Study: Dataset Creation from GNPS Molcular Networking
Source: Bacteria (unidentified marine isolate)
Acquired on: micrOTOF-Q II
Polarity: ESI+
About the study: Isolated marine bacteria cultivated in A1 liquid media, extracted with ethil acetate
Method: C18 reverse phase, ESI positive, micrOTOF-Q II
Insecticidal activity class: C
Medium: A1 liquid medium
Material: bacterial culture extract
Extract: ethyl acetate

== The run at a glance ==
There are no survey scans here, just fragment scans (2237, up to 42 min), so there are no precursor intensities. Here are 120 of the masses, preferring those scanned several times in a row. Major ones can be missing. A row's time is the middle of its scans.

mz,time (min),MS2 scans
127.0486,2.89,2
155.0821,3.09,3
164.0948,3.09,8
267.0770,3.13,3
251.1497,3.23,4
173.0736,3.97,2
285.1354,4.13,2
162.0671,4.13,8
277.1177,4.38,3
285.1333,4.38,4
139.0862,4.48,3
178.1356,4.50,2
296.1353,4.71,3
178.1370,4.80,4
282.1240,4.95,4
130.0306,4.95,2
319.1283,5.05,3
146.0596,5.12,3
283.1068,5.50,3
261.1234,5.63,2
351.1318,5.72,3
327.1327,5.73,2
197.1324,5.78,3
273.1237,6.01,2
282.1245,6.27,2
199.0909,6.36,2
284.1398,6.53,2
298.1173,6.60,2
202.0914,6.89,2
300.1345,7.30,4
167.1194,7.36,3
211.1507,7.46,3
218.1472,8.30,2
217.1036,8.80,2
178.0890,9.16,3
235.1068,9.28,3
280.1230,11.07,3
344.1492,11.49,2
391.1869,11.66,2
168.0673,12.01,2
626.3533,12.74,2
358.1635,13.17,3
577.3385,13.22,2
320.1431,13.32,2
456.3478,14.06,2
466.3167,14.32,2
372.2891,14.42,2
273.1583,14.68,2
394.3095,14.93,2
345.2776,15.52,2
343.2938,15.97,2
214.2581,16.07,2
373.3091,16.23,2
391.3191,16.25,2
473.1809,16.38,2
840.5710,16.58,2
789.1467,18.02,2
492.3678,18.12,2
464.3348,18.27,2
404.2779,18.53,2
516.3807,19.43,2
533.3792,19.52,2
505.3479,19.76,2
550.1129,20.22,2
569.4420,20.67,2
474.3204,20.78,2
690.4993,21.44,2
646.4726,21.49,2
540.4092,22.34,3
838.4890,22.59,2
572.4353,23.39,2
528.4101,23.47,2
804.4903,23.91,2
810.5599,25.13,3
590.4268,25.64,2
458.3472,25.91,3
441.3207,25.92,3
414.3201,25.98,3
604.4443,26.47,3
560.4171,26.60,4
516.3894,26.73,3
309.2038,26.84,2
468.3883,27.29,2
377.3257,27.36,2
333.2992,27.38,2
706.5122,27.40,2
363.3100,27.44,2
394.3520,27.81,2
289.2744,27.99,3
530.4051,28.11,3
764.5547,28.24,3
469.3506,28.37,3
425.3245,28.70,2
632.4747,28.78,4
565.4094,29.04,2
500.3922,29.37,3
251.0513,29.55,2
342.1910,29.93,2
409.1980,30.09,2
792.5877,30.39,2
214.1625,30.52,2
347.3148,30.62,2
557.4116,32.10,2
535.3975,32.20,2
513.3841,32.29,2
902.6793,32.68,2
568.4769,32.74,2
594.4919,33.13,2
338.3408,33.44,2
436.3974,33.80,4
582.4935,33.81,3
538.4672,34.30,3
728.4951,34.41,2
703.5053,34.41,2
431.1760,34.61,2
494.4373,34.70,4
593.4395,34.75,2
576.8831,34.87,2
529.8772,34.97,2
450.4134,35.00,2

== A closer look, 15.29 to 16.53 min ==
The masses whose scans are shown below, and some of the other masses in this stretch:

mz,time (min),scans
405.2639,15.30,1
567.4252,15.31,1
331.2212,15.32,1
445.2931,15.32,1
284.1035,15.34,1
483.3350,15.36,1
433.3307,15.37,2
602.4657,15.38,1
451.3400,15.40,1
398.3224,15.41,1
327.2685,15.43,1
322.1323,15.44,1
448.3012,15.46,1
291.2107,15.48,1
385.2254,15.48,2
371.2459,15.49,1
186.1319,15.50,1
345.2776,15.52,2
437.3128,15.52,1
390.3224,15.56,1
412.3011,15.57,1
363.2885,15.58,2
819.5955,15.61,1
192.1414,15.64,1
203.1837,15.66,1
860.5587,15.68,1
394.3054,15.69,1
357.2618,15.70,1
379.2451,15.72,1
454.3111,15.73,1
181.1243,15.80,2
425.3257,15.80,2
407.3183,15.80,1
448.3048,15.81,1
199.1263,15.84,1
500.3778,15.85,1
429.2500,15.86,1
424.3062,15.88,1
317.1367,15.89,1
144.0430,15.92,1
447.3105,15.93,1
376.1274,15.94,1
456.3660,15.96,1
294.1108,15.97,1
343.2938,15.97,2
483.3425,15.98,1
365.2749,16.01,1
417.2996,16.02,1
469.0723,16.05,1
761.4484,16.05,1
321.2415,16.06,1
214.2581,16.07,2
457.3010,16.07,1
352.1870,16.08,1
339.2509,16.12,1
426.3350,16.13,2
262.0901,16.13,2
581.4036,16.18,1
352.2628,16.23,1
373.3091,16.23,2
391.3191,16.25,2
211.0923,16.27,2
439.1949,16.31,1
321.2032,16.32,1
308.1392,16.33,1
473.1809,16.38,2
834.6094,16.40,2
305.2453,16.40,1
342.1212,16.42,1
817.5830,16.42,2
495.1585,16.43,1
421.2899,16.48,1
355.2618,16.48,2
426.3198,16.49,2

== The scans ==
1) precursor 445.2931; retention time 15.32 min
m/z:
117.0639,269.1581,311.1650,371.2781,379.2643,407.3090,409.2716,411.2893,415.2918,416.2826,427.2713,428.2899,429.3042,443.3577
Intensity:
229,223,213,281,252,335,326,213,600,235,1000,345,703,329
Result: Precursor loses 2 H2O to 409.2716. Fragments with one fitting formula: 117.0639 C4H9N2O2+. No formula scored well. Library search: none.

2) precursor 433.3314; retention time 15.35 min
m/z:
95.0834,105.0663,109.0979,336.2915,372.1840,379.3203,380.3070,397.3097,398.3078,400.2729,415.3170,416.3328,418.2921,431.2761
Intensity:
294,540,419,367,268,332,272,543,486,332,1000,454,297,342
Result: Precursor loses H2O to 415.3170, 2 H2O to 397.3097. Ion formula probably C27H45O4+. Much of the strong signal is not assigned to this ion.

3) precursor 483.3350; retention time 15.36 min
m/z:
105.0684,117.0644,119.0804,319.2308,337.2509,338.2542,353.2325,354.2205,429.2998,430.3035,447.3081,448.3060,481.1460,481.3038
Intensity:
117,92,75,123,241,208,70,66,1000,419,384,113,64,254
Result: Precursor loses 2 H2O to 447.3081, 3 H2O to 429.2998. Ion formula probably C27H47O7+. Another ion of the same compound would help confirm this.

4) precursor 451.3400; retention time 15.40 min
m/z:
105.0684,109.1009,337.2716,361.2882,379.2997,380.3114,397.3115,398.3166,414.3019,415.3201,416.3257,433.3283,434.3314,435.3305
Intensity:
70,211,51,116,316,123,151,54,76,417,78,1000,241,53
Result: Precursor loses H2O to 433.3283, 2 H2O to 415.3201. Likely formula C27H46O5 ([M+H]+, ion C27H47O5+).

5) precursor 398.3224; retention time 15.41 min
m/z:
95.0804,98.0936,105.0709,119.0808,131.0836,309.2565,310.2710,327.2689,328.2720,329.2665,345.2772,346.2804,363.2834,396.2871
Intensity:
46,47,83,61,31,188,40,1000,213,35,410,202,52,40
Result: Candidate ion formulas, none certain: C23H44NO4+ 0.17. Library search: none.

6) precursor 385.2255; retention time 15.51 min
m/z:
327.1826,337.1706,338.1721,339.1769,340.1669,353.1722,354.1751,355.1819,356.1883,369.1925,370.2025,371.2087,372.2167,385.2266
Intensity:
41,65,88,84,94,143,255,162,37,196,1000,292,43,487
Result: Candidate ion formulas, none certain: C26H29N2O+ 0.10. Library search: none.

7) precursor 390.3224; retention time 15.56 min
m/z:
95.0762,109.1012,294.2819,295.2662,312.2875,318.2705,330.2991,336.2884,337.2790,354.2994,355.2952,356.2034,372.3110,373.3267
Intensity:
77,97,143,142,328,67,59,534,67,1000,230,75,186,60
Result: Precursor loses H2O to 372.3110, 2 H2O to 354.2994, 3 H2O to 336.2884. Likely formula C21H43NO5 ([M+H]+, ion C21H44NO5+).

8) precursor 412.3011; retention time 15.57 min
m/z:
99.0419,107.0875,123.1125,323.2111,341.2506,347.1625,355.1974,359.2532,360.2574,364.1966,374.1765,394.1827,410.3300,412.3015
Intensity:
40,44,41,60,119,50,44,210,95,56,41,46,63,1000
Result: Comes out with scan 7, and together they fit one molecule, C21H43NO5, as [M+H]+ there and [M+Na]+ here. That would make the ion C21H43NNaO5+.

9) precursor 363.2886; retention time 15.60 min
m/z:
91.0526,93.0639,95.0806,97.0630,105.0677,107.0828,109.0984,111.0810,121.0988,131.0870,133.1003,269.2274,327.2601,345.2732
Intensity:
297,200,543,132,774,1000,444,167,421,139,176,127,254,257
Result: Precursor loses H2O to 345.2732. No formula scored well. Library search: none.

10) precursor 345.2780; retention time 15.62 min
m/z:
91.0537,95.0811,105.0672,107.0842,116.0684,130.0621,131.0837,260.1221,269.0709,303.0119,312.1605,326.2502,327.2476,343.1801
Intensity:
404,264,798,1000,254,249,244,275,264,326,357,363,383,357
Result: Ion formula probably C23H37O2+. Much of the strong signal is not assigned to this ion.

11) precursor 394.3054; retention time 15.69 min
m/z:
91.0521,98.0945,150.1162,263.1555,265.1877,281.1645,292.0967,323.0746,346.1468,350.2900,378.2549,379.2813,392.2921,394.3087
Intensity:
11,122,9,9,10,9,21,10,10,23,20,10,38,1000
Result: Fragments with one fitting formula: 98.0945 C6H12N+. Candidate ion formulas, none certain: C22H40N3O3+ 0.08. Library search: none.

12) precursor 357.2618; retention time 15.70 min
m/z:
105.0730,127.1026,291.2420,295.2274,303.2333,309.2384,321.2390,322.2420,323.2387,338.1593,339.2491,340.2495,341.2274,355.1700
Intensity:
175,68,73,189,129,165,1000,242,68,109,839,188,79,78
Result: Precursor loses H2O to 339.2491, 2 H2O to 321.2390. Ion formula probably C20H37O5+.

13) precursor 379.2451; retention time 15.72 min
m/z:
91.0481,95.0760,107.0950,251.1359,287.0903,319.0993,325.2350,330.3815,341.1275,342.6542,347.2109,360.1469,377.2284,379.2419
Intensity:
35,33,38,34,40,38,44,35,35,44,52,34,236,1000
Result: Ion formula probably C20H36NaO5+. Another ion of the same compound would help confirm this.

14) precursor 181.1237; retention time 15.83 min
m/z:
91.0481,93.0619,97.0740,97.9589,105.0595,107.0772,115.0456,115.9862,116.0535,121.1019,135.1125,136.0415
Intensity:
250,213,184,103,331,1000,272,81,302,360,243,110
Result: Precursor loses C2H4O2 to 121.1019. Fragments with one fitting formula: 121.1019 C9H13+. No formula scored well. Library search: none.

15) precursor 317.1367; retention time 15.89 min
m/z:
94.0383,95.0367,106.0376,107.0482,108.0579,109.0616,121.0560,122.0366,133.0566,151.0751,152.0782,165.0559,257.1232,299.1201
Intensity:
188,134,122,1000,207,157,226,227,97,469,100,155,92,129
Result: Likely formula C18H20O5 ([M+H]+, ion C18H21O5+).

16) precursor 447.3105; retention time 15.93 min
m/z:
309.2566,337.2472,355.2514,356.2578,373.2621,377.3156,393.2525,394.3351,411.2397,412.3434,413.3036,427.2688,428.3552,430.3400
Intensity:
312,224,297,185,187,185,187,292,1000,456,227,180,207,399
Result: Ion formula probably C27H43O5+. Much of the strong signal is not assigned to this ion.

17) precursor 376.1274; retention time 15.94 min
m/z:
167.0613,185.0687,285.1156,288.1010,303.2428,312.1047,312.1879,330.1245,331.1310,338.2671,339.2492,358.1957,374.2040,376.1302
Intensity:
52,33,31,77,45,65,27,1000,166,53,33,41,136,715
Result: Likely formula C21H17N3O4 ([M+H]+, ion C21H18N3O4+).
Chance of each structure for C21H17N3O4 [M+H]+: O=C(NC(Cc1ccc(O)cc1)C(=O)O)c1cc2c(cn1)[nH]c1ccccc12 17% | O=C(NC(Cc1ccc(O)cc1)C(=O)O)c1nccc2c1[nH]c1ccccc12 (in silico) 10% | not listed 73%

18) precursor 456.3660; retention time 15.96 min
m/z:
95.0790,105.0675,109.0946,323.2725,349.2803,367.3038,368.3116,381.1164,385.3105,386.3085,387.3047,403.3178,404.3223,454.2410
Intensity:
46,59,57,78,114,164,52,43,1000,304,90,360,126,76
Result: Likely formula C26H46O5 ([M+NH4]+, ion C26H50NO5+). Likely class: Steroids and steroid derivatives.
Chance of each structure for C26H46O5 [M+NH4]+: CC(O)C(O)CCC(C)C1CCC2C3C(O)CC4CC(O)CCC4(C)C3CC(O)C12C 10% | CC(CCC(O)CCO)C1CCC2C3C(O)CC4CC(O)CCC4(C)C3CC(O)C12C 6% | not listed 84%

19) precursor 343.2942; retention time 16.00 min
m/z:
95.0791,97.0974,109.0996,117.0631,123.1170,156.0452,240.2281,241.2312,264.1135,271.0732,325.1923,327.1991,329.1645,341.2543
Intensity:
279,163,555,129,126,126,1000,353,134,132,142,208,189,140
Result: Ion formula probably C19H39N2O3+. Much of the strong signal is not assigned to this ion.

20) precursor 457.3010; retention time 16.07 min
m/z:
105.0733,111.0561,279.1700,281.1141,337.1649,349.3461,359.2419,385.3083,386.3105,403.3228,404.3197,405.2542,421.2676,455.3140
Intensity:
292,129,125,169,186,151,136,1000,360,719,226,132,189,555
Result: Fragments with one fitting formula: 111.0561 C5H7N2O+. No formula scored well. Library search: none.

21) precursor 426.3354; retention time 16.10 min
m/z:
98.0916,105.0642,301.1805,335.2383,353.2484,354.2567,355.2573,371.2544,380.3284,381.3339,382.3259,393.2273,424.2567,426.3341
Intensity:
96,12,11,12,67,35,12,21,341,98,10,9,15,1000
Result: Precursor loses CH2O2 to 380.3284. Ion formula probably C28H44NO2+.

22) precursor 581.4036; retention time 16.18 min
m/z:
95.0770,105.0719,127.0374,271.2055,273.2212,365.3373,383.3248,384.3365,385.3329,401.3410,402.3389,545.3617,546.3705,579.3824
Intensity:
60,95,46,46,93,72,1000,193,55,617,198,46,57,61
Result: Precursor loses C6H12O6 to 401.3410. Ion formula probably C33H57O8+.

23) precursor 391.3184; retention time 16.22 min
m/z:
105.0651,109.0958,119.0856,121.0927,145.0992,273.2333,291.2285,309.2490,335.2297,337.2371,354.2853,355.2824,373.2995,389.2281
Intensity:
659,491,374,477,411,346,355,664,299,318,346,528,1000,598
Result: No formula scored well. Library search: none.

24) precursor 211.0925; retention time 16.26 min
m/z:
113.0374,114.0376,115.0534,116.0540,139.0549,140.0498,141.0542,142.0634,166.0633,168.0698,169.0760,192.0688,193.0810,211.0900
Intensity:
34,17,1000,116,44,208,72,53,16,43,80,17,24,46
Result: Candidate ion formulas, none certain: C10H15N2OS+ 0.51. If right, neutral C10H14N2OS, [M+H]+. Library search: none.

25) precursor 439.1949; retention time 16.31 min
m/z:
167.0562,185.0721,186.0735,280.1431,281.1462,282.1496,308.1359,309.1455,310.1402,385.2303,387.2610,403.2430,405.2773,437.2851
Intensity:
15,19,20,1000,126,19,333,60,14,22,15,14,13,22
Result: Likely formula C23H26N4O5 ([M+H]+, ion C23H27N4O5+). Likely class: Carboxylic acids and derivatives.

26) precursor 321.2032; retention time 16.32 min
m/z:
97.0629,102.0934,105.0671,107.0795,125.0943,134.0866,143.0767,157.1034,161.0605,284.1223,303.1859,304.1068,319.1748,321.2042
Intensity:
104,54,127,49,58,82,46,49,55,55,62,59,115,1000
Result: Fragments with one fitting formula: 107.0795 C3H11N2O2+. No formula scored well. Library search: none.

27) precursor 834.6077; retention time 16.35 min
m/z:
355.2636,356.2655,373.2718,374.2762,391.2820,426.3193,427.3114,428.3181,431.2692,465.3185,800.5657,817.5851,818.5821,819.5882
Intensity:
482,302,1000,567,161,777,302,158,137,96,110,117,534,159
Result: Ion formula C48H84NO10+; adduct and structure open. Likely class: Steroids and steroid derivatives.

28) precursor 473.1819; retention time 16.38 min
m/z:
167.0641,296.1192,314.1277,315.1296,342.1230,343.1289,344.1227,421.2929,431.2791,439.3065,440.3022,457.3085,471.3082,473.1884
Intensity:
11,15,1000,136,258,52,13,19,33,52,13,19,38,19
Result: Likely formula C26H24N4O5 ([M+H]+, ion C26H25N4O5+). Likely class: Carboxylic acids and derivatives.

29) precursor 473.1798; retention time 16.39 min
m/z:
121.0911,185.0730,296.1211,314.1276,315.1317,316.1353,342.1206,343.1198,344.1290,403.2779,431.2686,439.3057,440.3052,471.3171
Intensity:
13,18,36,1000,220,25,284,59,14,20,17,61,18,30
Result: Likely formula C26H24N4O5 ([M+H]+, ion C26H25N4O5+). Likely class: Carboxylic acids and derivatives.

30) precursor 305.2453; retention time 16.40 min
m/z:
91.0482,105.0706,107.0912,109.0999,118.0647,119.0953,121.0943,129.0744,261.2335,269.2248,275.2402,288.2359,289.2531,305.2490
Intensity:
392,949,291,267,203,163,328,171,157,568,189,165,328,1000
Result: Precursor loses 2 H2O to 269.2248. No formula scored well. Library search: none.

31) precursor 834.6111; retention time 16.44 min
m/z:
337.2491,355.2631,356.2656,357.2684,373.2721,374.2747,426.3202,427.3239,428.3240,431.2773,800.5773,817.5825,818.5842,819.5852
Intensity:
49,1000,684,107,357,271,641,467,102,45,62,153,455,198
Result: Ion formula C48H84NO10+; adduct and structure open. Likely class: Steroids and steroid derivatives.

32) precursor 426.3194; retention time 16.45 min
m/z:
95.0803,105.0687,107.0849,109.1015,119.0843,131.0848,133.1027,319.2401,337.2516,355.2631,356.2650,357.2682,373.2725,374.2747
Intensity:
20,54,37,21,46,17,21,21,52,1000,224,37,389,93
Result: Level 3: C24H40O5 | [M+NH4]+ | cholic acid or isomer | CC(CCC(=O)O)C1CCC2C3C(O)CC4CC(O)CCC4(C)C3CC(O)C12C. Compound class: Lipids and lipid-like molecules > Steroids and steroid derivatives.

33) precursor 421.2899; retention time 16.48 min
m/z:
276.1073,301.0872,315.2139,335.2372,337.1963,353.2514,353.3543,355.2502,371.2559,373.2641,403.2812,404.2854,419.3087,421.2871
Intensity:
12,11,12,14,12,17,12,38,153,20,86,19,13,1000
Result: Candidate ion formulas, none certain: C20H41N2O7+ 0.57. If right, neutral C20H40N2O7, [M+H]+. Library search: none.

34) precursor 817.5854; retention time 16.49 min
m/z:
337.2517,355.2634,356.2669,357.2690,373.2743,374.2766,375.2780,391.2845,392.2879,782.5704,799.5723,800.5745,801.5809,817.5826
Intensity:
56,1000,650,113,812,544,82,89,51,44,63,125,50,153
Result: Elutes with scan 32, and together they fit one molecule, C24H40O5, as [M+NH4]+ there and [2M+H]+ here. That would make the ion C48H81O10+.

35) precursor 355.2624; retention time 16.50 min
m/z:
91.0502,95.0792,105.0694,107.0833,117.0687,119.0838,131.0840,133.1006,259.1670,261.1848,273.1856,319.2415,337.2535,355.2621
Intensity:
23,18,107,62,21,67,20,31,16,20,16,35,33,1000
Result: Ion formula probably C24H35O2+.

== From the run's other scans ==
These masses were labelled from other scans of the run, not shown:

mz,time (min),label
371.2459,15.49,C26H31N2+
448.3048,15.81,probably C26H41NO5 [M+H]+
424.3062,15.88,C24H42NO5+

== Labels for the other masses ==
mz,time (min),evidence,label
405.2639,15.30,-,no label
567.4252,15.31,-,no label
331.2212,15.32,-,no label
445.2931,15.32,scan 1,no label
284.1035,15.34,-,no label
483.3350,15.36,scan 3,tentatively C27H47O7+
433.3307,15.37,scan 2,tentatively C27H45O4+ (the spectrum may be mixed)
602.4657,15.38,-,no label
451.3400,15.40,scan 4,probably C27H46O5 [M+H]+
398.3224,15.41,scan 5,no label
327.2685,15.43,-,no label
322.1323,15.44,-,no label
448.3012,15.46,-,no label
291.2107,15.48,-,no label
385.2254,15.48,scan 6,no label
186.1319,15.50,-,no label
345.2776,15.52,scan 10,tentatively C23H37O2+ (the spectrum may be mixed)
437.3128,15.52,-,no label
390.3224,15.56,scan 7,probably C21H43NO5 [M+H]+
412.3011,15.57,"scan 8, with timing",probably [M+Na]+ of the molecule that gives 390.3224 (C21H43NO5)
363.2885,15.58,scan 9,no label
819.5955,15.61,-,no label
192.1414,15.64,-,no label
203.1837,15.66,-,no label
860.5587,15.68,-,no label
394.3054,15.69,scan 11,no label
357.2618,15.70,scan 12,tentatively C20H37O5+
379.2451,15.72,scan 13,tentatively C20H36NaO5+
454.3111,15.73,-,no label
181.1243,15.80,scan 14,no label
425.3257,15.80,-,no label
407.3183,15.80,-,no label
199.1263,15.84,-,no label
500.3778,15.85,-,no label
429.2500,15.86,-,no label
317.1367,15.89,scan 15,probably C18H20O5 [M+H]+
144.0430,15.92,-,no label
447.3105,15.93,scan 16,tentatively C27H43O5+ (the spectrum may be mixed)
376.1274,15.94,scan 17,probably C21H17N3O4 [M+H]+
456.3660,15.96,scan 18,probably C26H46O5 [M+NH4]+
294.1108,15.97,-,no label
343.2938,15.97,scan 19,tentatively C19H39N2O3+ (the spectrum may be mixed)
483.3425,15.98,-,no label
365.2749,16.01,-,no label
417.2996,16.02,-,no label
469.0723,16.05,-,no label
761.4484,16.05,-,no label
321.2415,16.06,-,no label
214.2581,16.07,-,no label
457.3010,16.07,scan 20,no label
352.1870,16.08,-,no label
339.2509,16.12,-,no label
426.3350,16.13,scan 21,tentatively C28H44NO2+
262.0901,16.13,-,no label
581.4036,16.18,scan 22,tentatively C33H57O8+
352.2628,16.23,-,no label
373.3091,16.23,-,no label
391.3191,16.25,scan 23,no label
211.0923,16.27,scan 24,no label
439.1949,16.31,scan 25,probably C23H26N4O5 [M+H]+
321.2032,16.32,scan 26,no label
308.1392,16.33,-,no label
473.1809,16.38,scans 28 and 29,probably C26H24N4O5 [M+H]+
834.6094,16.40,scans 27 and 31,C48H84NO10+
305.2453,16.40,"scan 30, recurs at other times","no label (perhaps background, or a peak's tail)"
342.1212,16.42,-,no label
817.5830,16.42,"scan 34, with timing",probably [2M+H]+ of the molecule that gives 426.3198 (tentatively cholic acid or an isomer)
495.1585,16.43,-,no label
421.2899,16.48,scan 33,no label
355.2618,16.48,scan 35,tentatively C24H35O2+
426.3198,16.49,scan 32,"tentatively cholic acid or an isomer, C24H40O5 [M+NH4]+"

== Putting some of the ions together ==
- At 15.56 min, 2 masses probably come from one molecule, C21H43NO5: 390.3224 [M+H]+ and 412.3011 [M+Na]+.
- At 16.49 min, 2 masses probably come from one molecule, tentatively cholic acid or an isomer (C24H40O5): 426.3198 [M+NH4]+ and 817.5830 [2M+H]+.